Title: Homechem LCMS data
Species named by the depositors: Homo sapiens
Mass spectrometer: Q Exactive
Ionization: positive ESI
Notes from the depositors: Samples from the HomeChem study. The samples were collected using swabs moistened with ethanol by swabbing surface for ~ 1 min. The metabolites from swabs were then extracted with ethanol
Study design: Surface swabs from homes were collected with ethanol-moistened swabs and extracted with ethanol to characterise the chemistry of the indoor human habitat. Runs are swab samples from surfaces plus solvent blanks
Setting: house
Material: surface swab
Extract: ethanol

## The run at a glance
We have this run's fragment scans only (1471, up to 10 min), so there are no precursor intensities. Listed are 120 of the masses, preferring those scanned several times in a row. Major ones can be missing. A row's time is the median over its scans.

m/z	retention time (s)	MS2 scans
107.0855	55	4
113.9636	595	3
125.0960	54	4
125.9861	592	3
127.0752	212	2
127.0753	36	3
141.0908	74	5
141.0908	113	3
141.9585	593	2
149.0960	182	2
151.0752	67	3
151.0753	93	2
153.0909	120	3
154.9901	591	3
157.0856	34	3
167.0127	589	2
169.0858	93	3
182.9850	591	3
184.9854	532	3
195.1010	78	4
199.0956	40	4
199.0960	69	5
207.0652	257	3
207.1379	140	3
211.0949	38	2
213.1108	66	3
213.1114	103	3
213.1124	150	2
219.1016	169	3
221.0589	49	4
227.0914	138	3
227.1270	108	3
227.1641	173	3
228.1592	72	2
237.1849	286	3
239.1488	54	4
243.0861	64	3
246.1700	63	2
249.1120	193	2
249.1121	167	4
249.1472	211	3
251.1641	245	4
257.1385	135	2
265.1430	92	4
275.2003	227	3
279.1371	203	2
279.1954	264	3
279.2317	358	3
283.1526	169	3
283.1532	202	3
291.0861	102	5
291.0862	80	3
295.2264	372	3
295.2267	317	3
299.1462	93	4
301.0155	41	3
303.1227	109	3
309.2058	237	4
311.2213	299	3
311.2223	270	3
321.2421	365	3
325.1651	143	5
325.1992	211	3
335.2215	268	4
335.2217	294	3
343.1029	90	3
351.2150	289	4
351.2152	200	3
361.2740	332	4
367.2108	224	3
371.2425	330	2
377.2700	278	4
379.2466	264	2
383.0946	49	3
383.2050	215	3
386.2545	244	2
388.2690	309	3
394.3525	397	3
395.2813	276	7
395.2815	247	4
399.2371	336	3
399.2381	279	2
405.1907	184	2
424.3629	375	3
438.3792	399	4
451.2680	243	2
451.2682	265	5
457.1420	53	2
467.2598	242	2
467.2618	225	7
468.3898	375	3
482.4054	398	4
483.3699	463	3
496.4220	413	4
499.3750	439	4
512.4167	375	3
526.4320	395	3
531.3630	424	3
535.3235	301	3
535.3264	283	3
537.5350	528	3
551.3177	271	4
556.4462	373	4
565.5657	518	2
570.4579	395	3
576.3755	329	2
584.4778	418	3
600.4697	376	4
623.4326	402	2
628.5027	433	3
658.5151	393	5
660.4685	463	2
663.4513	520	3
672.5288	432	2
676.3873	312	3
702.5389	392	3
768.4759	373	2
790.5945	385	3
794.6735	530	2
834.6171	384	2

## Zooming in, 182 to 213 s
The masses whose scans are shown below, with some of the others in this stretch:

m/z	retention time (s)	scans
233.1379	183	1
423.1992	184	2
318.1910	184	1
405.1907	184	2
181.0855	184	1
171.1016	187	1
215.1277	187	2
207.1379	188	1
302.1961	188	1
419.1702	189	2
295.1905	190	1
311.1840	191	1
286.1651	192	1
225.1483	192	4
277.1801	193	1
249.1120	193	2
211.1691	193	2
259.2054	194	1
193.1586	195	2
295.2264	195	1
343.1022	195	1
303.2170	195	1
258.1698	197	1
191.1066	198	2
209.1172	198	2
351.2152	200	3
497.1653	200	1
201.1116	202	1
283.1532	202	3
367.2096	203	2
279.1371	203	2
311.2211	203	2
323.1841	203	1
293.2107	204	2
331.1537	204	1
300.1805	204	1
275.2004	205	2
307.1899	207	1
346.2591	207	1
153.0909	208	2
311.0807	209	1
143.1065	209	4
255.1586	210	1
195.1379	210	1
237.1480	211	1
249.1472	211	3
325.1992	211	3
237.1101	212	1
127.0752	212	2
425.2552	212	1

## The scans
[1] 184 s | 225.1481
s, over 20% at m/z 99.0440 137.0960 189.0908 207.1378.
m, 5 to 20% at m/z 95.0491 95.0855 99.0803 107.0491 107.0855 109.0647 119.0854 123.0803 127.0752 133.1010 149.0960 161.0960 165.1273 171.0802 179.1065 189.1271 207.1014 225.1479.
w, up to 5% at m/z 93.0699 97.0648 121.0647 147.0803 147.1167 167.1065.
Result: C13H21O3+; most likely C13H20O3 as [M+H]+. No structure assigned.
Peaks:
  225.1479 C13H21O3+ (precursor)
  207.1378 C13H19O2+
  189.1271 C13H17O+
  179.1065 C11H15O2+
  167.1065 C10H15O2+
  165.1273 C11H17O+
  161.0960 C11H13O+
  149.0960 C10H13O+
  147.1167 C11H15+
  147.0803 C10H11O+
  137.0960 C9H13O+
  133.1010 C10H13+
  127.0752 C7H11O2+
  123.0803 C8H11O+
  121.0647 C8H9O+
  119.0854 C9H11+
  109.0647 C7H9O+
  107.0855 C8H11+
  107.0491 C7H7O+
  99.0803 C6H11O+
  99.0440 C5H7O2+
  97.0648 C6H9O+
  95.0855 C7H11+
  95.0491 C6H7O+
  93.0699 C7H9+

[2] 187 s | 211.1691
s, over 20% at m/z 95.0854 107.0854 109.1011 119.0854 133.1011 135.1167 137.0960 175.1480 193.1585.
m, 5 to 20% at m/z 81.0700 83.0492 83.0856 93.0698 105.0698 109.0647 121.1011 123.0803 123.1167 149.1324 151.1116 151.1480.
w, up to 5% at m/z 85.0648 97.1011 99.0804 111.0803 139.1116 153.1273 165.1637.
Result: Ion formula C13H23O2+; adduct and structure open.
Peaks:
  193.1585 C13H21O+
  175.1480 C13H19+
  151.1480 C11H19+
  151.1116 C10H15O+
  149.1324 C11H17+
  137.0960 C9H13O+
  135.1167 C10H15+
  133.1011 C10H13+
  123.1167 C9H15+
  123.0803 C8H11O+
  109.1011 C8H13+
  109.0647 C7H9O+
  107.0854 C8H11+
  105.0698 C8H9+
  99.0804 C6H11O+
  95.0854 C7H11+
  93.0698 C7H9+
  83.0856 C6H11+
  83.0492 C5H7O+
  81.0700 C6H9+

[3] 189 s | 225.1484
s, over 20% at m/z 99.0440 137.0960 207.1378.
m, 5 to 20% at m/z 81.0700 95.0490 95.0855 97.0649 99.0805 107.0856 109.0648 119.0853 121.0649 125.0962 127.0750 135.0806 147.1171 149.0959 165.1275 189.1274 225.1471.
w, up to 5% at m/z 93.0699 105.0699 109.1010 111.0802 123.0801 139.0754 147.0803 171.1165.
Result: C13H21O3+; most likely C13H20O3 as [M+H]+. No structure assigned.
Peaks:
  225.1471 C13H21O3+ (precursor)
  207.1378 C13H19O2+
  189.1274 C13H17O+
  165.1275 C11H17O+
  149.0959 C10H13O+
  147.1171 C11H15+
  147.0803 C10H11O+
  137.0960 C9H13O+
  135.0806 C9H11O+
  127.0750 C7H11O2+
  123.0801 C8H11O+
  121.0649 C8H9O+
  119.0853 C9H11+
  109.0648 C7H9O+
  107.0856 C8H11+
  99.0805 C6H11O+
  99.0440 C5H7O2+
  97.0649 C6H9O+
  95.0855 C7H11+
  95.0490 C6H7O+
  93.0699 C7H9+
  81.0700 C6H9+

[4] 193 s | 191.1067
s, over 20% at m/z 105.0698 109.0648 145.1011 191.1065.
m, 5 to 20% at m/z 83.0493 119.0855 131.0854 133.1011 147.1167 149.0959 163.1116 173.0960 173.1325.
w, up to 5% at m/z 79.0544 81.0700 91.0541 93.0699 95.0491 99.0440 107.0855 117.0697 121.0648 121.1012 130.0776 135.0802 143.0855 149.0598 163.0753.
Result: Ion formula C12H15O2+; adduct and structure open.
Peaks:
  191.1065 C12H15O2+ (precursor)
  173.0960 C12H13O+
  163.1116 C11H15O+
  149.0959 C10H13O+
  147.1167 C11H15+
  145.1011 C11H13+
  133.1011 C10H13+
  131.0854 C10H11+
  119.0855 C9H11+
  117.0697 C9H9+
  109.0648 C7H9O+
  107.0855 C8H11+
  105.0698 C8H9+
  91.0541 C7H7+
  83.0493 C5H7O+
  81.0700 C6H9+

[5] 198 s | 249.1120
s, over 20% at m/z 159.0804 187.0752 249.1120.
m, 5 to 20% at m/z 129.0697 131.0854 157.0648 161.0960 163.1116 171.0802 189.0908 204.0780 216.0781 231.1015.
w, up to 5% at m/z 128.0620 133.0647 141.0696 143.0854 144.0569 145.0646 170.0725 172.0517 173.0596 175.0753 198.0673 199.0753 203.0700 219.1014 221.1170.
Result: Ion formula C14H17O4+; adduct and structure open.
Peaks:
  249.1120 C14H17O4+ (precursor)
  231.1015 C14H15O3+
  221.1170 C13H17O3+
  219.1014 C13H15O3+
  216.0781 C13H12O3+•
  204.0780 C12H12O3+•
  203.0700 C12H11O3+
  199.0753 C13H11O2+
  189.0908 C12H13O2+
  187.0752 C12H11O2+
  175.0753 C11H11O2+
  173.0596 C11H9O2+
  171.0802 C12H11O+
  170.0725 C12H10O+•
  163.1116 C11H15O+
  161.0960 C11H13O+
  159.0804 C11H11O+
  157.0648 C11H9O+
  145.0646 C10H9O+
  144.0569 C10H8O+•
  143.0854 C11H11+
  141.0696 C11H9+
  133.0647 C9H9O+
  131.0854 C10H11+
  129.0697 C10H9+
  128.0620 C10H8+•

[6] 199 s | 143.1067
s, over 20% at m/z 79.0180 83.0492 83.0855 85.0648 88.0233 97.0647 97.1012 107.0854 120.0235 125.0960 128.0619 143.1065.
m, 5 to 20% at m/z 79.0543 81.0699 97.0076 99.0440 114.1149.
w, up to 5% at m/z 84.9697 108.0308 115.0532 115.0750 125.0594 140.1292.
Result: Ion formula C8H15O2+; adduct and structure open.
Peaks:
  143.1065 C8H15O2+ (precursor)
  115.0750 C6H11O2+
  107.0854 C8H11+
  99.0440 C5H7O2+
  97.1012 C7H13+
  97.0647 C6H9O+
  85.0648 C5H9O+
  83.0855 C6H11+
  83.0492 C5H7O+
  81.0699 C6H9+
  79.0543 C6H7+

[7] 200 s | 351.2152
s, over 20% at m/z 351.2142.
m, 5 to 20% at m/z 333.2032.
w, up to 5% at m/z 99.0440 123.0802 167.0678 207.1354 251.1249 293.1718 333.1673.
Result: C18H32NaO5+; most likely C18H32O5 as [M+Na]+. No structure assigned.
Peaks:
  351.2142 C18H32NaO5+ (precursor)
  333.2032 C18H30NaO4+
  293.1718 C15H26NaO4+
  251.1249 C12H20NaO4+
  207.1354 C11H20NaO2+
  167.0678 C7H12NaO3+
  123.0802 C8H11O+
  99.0440 C5H7O2+

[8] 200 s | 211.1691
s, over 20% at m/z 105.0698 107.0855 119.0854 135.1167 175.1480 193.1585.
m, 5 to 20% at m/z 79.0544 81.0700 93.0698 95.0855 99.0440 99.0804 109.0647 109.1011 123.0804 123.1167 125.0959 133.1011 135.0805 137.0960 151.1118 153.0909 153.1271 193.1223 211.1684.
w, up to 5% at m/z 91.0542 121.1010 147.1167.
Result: C13H23O2+; most likely C13H22O2 as [M+H]+. No structure assigned.
Structure candidates for C13H22O2 [M+H]+, most likely first:
  CC(=O)CCC=C(C)CCC(=O)C(C)C (in silico) (9%)
  C=C1CCC(O)C(C)(C)C1CCC(C)=O (7%)
  4-(4-hydroxy-2,6,6-trimethylcyclohexen-1-yl)butan-2-one, CC(=O)CCC1=C(C)CC(O)CC1(C)C (4%)
  none of these (80%)
Peaks:
  211.1684 C13H23O2+ (precursor)
  193.1585 C13H21O+
  175.1480 C13H19+
  153.1271 C10H17O+
  153.0909 C9H13O2+
  151.1118 C10H15O+
  147.1167 C11H15+
  137.0960 C9H13O+
  135.1167 C10H15+
  133.1011 C10H13+
  123.1167 C9H15+
  123.0804 C8H11O+
  109.1011 C8H13+
  109.0647 C7H9O+
  107.0855 C8H11+
  105.0698 C8H9+
  99.0804 C6H11O+
  99.0440 C5H7O2+
  95.0855 C7H11+
  93.0698 C7H9+
  91.0542 C7H7+
  81.0700 C6H9+
  79.0544 C6H7+

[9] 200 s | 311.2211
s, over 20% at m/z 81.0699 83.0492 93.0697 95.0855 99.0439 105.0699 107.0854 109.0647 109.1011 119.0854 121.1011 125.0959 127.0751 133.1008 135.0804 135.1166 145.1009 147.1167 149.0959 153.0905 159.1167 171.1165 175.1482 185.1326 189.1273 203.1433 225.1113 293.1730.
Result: Ion formula C18H31O4+; adduct and structure open.
Peaks:
  225.1113 C12H17O4+
  175.1482 C13H19+
  171.1165 C13H15+
  159.1167 C12H15+
  153.0905 C9H13O2+
  149.0959 C10H13O+
  147.1167 C11H15+
  145.1009 C11H13+
  135.1166 C10H15+
  135.0804 C9H11O+
  133.1008 C10H13+
  127.0751 C7H11O2+
  119.0854 C9H11+
  109.1011 C8H13+
  109.0647 C7H9O+
  107.0854 C8H11+
  105.0699 C8H9+
  99.0439 C5H7O2+
  95.0855 C7H11+
  93.0697 C7H9+
  83.0492 C5H7O+
  81.0699 C6H9+

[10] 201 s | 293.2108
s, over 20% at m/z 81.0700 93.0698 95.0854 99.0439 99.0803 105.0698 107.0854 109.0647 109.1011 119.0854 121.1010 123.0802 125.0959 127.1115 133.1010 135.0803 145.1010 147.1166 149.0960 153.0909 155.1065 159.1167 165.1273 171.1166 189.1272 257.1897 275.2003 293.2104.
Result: Ion formula C18H29O3+; adduct and structure open.
Peaks:
  293.2104 C18H29O3+ (precursor)
  275.2003 C18H27O2+
  257.1897 C18H25O+
  189.1272 C13H17O+
  165.1273 C11H17O+
  159.1167 C12H15+
  155.1065 C9H15O2+
  153.0909 C9H13O2+
  149.0960 C10H13O+
  147.1166 C11H15+
  145.1010 C11H13+
  135.0803 C9H11O+
  133.1010 C10H13+
  127.1115 C8H15O+
  123.0802 C8H11O+
  119.0854 C9H11+
  109.1011 C8H13+
  109.0647 C7H9O+
  107.0854 C8H11+
  105.0698 C8H9+
  99.0803 C6H11O+
  99.0439 C5H7O2+
  95.0854 C7H11+
  93.0698 C7H9+
  81.0700 C6H9+

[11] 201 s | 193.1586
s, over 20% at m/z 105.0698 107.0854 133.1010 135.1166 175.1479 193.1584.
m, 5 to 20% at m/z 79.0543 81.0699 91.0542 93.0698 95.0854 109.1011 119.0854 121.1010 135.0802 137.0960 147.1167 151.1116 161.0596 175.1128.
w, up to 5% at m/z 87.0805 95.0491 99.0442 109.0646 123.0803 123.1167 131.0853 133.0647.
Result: Comes out with scan 8, and the two masses fit one molecule, C13H22O2, as [M+H]+ there and [M+H-H2O]+ here. That would make the ion C13H21O+.
Peaks:
  193.1584 C13H21O+ (precursor)
  175.1479 C13H19+
  151.1116 C10H15O+
  147.1167 C11H15+
  137.0960 C9H13O+
  135.1166 C10H15+
  135.0802 C9H11O+
  133.1010 C10H13+
  119.0854 C9H11+
  109.1011 C8H13+
  109.0646 C7H9O+
  107.0854 C8H11+
  105.0698 C8H9+
  95.0854 C7H11+
  93.0698 C7H9+
  91.0542 C7H7+
  81.0699 C6H9+
  79.0543 C6H7+

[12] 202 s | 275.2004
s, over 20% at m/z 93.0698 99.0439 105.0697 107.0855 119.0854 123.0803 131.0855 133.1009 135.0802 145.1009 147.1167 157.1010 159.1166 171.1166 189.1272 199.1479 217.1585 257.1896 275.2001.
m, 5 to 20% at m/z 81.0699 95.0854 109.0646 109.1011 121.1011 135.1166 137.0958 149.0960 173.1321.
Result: Ion formula C18H27O2+; adduct and structure open.
Peaks:
  275.2001 C18H27O2+ (precursor)
  257.1896 C18H25O+
  217.1585 C15H21O+
  199.1479 C15H19+
  189.1272 C13H17O+
  173.1321 C13H17+
  171.1166 C13H15+
  159.1166 C12H15+
  157.1010 C12H13+
  149.0960 C10H13O+
  147.1167 C11H15+
  145.1009 C11H13+
  137.0958 C9H13O+
  135.1166 C10H15+
  135.0802 C9H11O+
  133.1009 C10H13+
  131.0855 C10H11+
  123.0803 C8H11O+
  119.0854 C9H11+
  109.1011 C8H13+
  109.0646 C7H9O+
  107.0855 C8H11+
  105.0697 C8H9+
  99.0439 C5H7O2+
  95.0854 C7H11+
  93.0698 C7H9+
  81.0699 C6H9+

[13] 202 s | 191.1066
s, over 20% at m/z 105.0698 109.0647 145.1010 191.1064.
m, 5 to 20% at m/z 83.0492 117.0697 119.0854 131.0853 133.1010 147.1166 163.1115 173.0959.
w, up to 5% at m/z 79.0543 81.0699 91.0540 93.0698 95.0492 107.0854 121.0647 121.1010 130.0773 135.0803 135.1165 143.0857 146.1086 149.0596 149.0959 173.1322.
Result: Ion formula C12H15O2+; adduct and structure open.
Peaks:
  191.1064 C12H15O2+ (precursor)
  173.0959 C12H13O+
  163.1115 C11H15O+
  149.0959 C10H13O+
  147.1166 C11H15+
  145.1010 C11H13+
  133.1010 C10H13+
  131.0853 C10H11+
  119.0854 C9H11+
  117.0697 C9H9+
  109.0647 C7H9O+
  107.0854 C8H11+
  105.0698 C8H9+
  93.0698 C7H9+
  91.0540 C7H7+
  83.0492 C5H7O+

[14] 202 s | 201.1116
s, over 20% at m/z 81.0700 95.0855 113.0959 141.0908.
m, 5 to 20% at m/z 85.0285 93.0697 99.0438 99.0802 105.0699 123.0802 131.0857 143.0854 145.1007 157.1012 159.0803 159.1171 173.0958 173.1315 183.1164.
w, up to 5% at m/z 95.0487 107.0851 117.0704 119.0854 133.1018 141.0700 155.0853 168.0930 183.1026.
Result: Ion formula C10H17O4+; adduct and structure open.
Peaks:
  141.0908 C8H13O2+
  123.0802 C8H11O+
  119.0854 C9H11+
  113.0959 C7H13O+
  105.0699 C8H9+
  99.0802 C6H11O+
  99.0438 C5H7O2+
  95.0855 C7H11+
  93.0697 C7H9+
  85.0285 C4H5O2+
  81.0700 C6H9+

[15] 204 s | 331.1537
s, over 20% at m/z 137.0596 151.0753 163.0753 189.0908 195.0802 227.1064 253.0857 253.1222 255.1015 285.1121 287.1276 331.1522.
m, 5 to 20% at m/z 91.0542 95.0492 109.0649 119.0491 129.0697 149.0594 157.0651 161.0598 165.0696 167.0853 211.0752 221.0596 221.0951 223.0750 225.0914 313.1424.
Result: Ion formula C19H23O5+; adduct and structure open.
Peaks:
  331.1522 C19H23O5+ (precursor)
  313.1424 C19H21O4+
  287.1276 C17H19O4+
  285.1121 C17H17O4+
  255.1015 C16H15O3+
  253.1222 C17H17O2+
  253.0857 C16H13O3+
  227.1064 C15H15O2+
  225.0914 C15H13O2+
  221.0951 C16H13O+
  211.0752 C14H11O2+
  195.0802 C14H11O+
  189.0908 C12H13O2+
  167.0853 C13H11+
  165.0696 C13H9+
  163.0753 C10H11O2+
  161.0598 C10H9O2+
  157.0651 C11H9O+
  151.0753 C9H11O2+
  149.0594 C9H9O2+
  137.0596 C8H9O2+
  129.0697 C10H9+
  119.0491 C8H7O+
  109.0649 C7H9O+
  95.0492 C6H7O+
  91.0542 C7H7+

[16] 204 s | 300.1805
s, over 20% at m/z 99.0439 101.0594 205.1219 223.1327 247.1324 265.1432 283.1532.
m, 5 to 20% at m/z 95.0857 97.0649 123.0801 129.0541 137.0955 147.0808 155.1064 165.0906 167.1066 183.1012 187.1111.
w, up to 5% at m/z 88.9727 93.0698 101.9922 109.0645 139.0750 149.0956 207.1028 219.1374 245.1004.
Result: C15H26NO5+; most likely C15H22O5 as [M+NH4]+. No structure assigned.
Structure candidates for C15H22O5 [M+NH4]+, most likely first:
  2,5,8,11,14-Pentadecanepentone, CC(=O)CCC(=O)CCC(=O)CCC(=O)CCC(C)=O (13%)
  none of these (87%)
Peaks:
  283.1532 C15H23O5+
  265.1432 C15H21O4+
  247.1324 C15H19O3+
  223.1327 C13H19O3+
  219.1374 C14H19O2+
  205.1219 C13H17O2+
  187.1111 C13H15O+
  183.1012 C10H15O3+
  167.1066 C10H15O2+
  165.0906 C10H13O2+
  155.1064 C9H15O2+
  149.0956 C10H13O+
  147.0808 C10H11O+
  139.0750 C8H11O2+
  137.0955 C9H13O+
  129.0541 C6H9O3+
  123.0801 C8H11O+
  109.0645 C7H9O+
  101.0594 C5H9O2+
  99.0439 C5H7O2+
  97.0649 C6H9O+
  95.0857 C7H11+
  93.0698 C7H9+

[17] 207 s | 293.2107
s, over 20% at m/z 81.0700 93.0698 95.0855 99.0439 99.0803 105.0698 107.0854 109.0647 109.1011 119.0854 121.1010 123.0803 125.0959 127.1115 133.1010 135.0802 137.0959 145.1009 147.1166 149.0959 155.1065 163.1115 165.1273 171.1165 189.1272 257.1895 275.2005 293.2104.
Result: Ion formula C18H29O3+; adduct and structure open.
Peaks:
  293.2104 C18H29O3+ (precursor)
  275.2005 C18H27O2+
  257.1895 C18H25O+
  189.1272 C13H17O+
  165.1273 C11H17O+
  163.1115 C11H15O+
  155.1065 C9H15O2+
  149.0959 C10H13O+
  147.1166 C11H15+
  145.1009 C11H13+
  137.0959 C9H13O+
  135.0802 C9H11O+
  133.1010 C10H13+
  127.1115 C8H15O+
  123.0803 C8H11O+
  119.0854 C9H11+
  109.1011 C8H13+
  109.0647 C7H9O+
  107.0854 C8H11+
  105.0698 C8H9+
  99.0803 C6H11O+
  99.0439 C5H7O2+
  95.0855 C7H11+
  93.0698 C7H9+
  81.0700 C6H9+

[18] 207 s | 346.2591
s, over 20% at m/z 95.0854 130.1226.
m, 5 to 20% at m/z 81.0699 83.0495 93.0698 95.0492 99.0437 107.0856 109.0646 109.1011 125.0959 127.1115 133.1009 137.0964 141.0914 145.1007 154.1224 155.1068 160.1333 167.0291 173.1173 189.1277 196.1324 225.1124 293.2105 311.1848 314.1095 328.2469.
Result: Best ion formula, uncertain: C18H36NO5+.
Peaks:
  328.2469 C18H34NO4+
  293.2105 C18H29O3+
  189.1277 C13H17O+
  173.1173 C9H17O3+
  160.1333 C8H18NO2+
  155.1068 C9H15O2+
  154.1224 C9H16NO+
  145.1007 C11H13+
  141.0914 C8H13O2+
  137.0964 C9H13O+
  133.1009 C10H13+
  127.1115 C8H15O+
  109.1011 C8H13+
  109.0646 C7H9O+
  107.0856 C8H11+
  99.0437 C5H7O2+
  95.0854 C7H11+
  95.0492 C6H7O+
  93.0698 C7H9+
  83.0495 C5H7O+
  81.0699 C6H9+

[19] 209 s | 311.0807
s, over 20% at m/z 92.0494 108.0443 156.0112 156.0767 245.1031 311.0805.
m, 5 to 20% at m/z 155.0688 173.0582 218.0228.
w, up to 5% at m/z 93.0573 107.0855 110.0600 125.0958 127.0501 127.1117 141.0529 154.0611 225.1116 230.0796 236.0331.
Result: [M+H]+, C12H14N4O4S, COc1cc(NS(=O)(=O)c2ccc(N)cc2)nc(OC)n1, Sulfadimethoxine [level 2]. Compound class: Benzenoids / Benzene and substituted derivatives.
Peaks:
  311.0805 C12H15N4O4S+ (precursor)
  245.1031 C12H13N4O2+
  218.0228 C6H8N3O4S+ (*S(=O)(=O)Nc1cc(OC)nc(OC)n1)
  156.0767 C6H10N3O2+ (*Nc1cc(OC)nc(OC)n1)
  156.0112 C6H6NO2S+ (*S(=O)(=O)c1ccc(N)cc1)
  154.0611 C6H8N3O2+ (*Nc1cc(OC)nc(OC)n1)
  127.0501 C5H7N2O2+
  110.0600 C6H8NO+
  108.0443 C6H6NO+
  92.0494 C6H6N+ (*c1ccc(N)cc1)

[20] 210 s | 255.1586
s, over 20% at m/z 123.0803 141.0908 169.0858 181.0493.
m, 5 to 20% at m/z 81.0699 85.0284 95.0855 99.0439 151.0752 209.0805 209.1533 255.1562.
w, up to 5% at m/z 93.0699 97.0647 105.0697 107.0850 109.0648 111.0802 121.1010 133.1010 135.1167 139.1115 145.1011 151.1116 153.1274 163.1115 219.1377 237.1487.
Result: Ion formula C14H23O4+; adduct and structure open.
Peaks:
  255.1562 C14H23O4+ (precursor)
  209.1533 C13H21O2+
  169.0858 C9H13O3+
  163.1115 C11H15O+
  153.1274 C10H17O+
  151.0752 C9H11O2+
  141.0908 C8H13O2+
  123.0803 C8H11O+
  99.0439 C5H7O2+
  95.0855 C7H11+
  85.0284 C4H5O2+
  81.0699 C6H9+

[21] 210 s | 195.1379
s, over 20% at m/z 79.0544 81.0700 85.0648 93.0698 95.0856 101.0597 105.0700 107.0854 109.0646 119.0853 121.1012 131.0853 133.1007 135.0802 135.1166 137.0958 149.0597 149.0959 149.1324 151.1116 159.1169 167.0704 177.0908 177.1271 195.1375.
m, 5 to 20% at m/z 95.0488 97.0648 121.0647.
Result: Ion formula C12H19O2+; adduct and structure open.
Peaks:
  195.1375 C12H19O2+ (precursor)
  177.1271 C12H17O+
  159.1169 C12H15+
  151.1116 C10H15O+
  149.1324 C11H17+
  149.0959 C10H13O+
  137.0958 C9H13O+
  135.1166 C10H15+
  135.0802 C9H11O+
  133.1007 C10H13+
  131.0853 C10H11+
  121.0647 C8H9O+
  119.0853 C9H11+
  109.0646 C7H9O+
  107.0854 C8H11+
  105.0700 C8H9+
  101.0597 C5H9O2+
  97.0648 C6H9O+
  95.0856 C7H11+
  95.0488 C6H7O+
  93.0698 C7H9+
  85.0648 C5H9O+
  81.0700 C6H9+
  79.0544 C6H7+

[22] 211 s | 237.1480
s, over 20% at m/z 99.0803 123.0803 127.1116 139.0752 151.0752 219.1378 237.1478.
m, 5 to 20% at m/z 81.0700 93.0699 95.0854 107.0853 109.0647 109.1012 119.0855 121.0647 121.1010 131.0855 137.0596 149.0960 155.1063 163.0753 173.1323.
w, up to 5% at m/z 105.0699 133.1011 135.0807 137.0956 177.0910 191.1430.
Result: Ion formula C14H21O3+; adduct and structure open.
Peaks:
  237.1478 C14H21O3+ (precursor)
  219.1378 C14H19O2+
  191.1430 C13H19O+
  177.0910 C11H13O2+
  173.1323 C13H17+
  163.0753 C10H11O2+
  155.1063 C9H15O2+
  151.0752 C9H11O2+
  149.0960 C10H13O+
  139.0752 C8H11O2+
  137.0956 C9H13O+
  137.0596 C8H9O2+
  135.0807 C9H11O+
  133.1011 C10H13+
  131.0855 C10H11+
  127.1116 C8H15O+
  123.0803 C8H11O+
  121.0647 C8H9O+
  119.0855 C9H11+
  109.1012 C8H13+
  109.0647 C7H9O+
  107.0853 C8H11+
  105.0699 C8H9+
  99.0803 C6H11O+
  95.0854 C7H11+
  93.0699 C7H9+
  81.0700 C6H9+

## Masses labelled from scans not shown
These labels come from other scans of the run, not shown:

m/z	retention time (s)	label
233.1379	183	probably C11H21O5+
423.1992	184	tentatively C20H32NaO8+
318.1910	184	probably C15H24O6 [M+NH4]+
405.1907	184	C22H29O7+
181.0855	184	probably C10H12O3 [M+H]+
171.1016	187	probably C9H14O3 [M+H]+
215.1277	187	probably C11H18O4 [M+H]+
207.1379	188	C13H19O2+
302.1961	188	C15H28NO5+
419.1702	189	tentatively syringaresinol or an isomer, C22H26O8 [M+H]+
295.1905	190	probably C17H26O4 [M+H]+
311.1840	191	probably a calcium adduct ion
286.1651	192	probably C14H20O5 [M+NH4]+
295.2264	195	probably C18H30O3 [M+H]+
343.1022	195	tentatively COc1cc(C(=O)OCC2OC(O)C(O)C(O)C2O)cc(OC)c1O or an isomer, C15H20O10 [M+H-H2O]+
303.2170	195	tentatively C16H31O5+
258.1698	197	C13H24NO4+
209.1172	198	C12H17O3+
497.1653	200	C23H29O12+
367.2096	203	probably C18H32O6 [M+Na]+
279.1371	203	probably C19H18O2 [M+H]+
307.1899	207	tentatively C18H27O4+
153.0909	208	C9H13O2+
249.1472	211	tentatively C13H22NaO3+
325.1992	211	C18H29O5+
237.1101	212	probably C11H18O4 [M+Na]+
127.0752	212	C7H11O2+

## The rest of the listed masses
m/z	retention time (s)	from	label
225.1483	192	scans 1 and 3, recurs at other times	probably C13H20O3 [M+H]+ (perhaps background, or a peak's tail)
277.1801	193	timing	probably [M+H-H2O]+ of the molecule that gives 295.1905 (C17H26O4)
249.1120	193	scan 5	C14H17O4+
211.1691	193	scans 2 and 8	probably C13H22O2 [M+H]+
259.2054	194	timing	probably [M+H-2H2O]+ of the molecule that gives 295.2264 (C18H30O3)
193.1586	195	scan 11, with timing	probably [M+H-H2O]+ of the molecule that gives 211.1691 (C13H22O2)
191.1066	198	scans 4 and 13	C12H15O2+
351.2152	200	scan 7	probably C18H32O5 [M+Na]+
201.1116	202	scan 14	C10H17O4+
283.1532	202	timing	probably [M+H]+ of the molecule that gives 300.1805 (C15H22O5)
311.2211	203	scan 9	C18H31O4+
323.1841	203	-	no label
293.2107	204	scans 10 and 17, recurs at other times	C18H29O3+ (perhaps background, or a peak's tail)
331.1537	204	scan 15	C19H23O5+
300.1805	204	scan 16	probably C15H22O5 [M+NH4]+
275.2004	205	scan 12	C18H27O2+
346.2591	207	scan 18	tentatively C18H36NO5+
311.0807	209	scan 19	putatively Sulfadimethoxine, C12H14N4O4S [M+H]+, often an added standard
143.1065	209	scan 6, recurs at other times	C8H15O2+ (perhaps background, or a peak's tail)
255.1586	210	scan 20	C14H23O4+
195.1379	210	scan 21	C12H19O2+
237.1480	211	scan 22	C14H21O3+
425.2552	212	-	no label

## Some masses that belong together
- At 190 s, 2 masses probably come from one molecule, C17H26O4: 295.1905 [M+H]+ and 277.1801 [M+H-H2O]+.
- At 193 s, 2 masses probably come from one molecule, C13H22O2: 211.1691 [M+H]+ and 193.1586 [M+H-H2O]+.
- At 195 s, 2 masses probably come from one molecule, C18H30O3: 295.2264 [M+H]+ and 259.2054 [M+H-2H2O]+.
- At 204 s, 2 masses probably come from one molecule, C15H22O5: 300.1805 [M+NH4]+ and 283.1532 [M+H]+.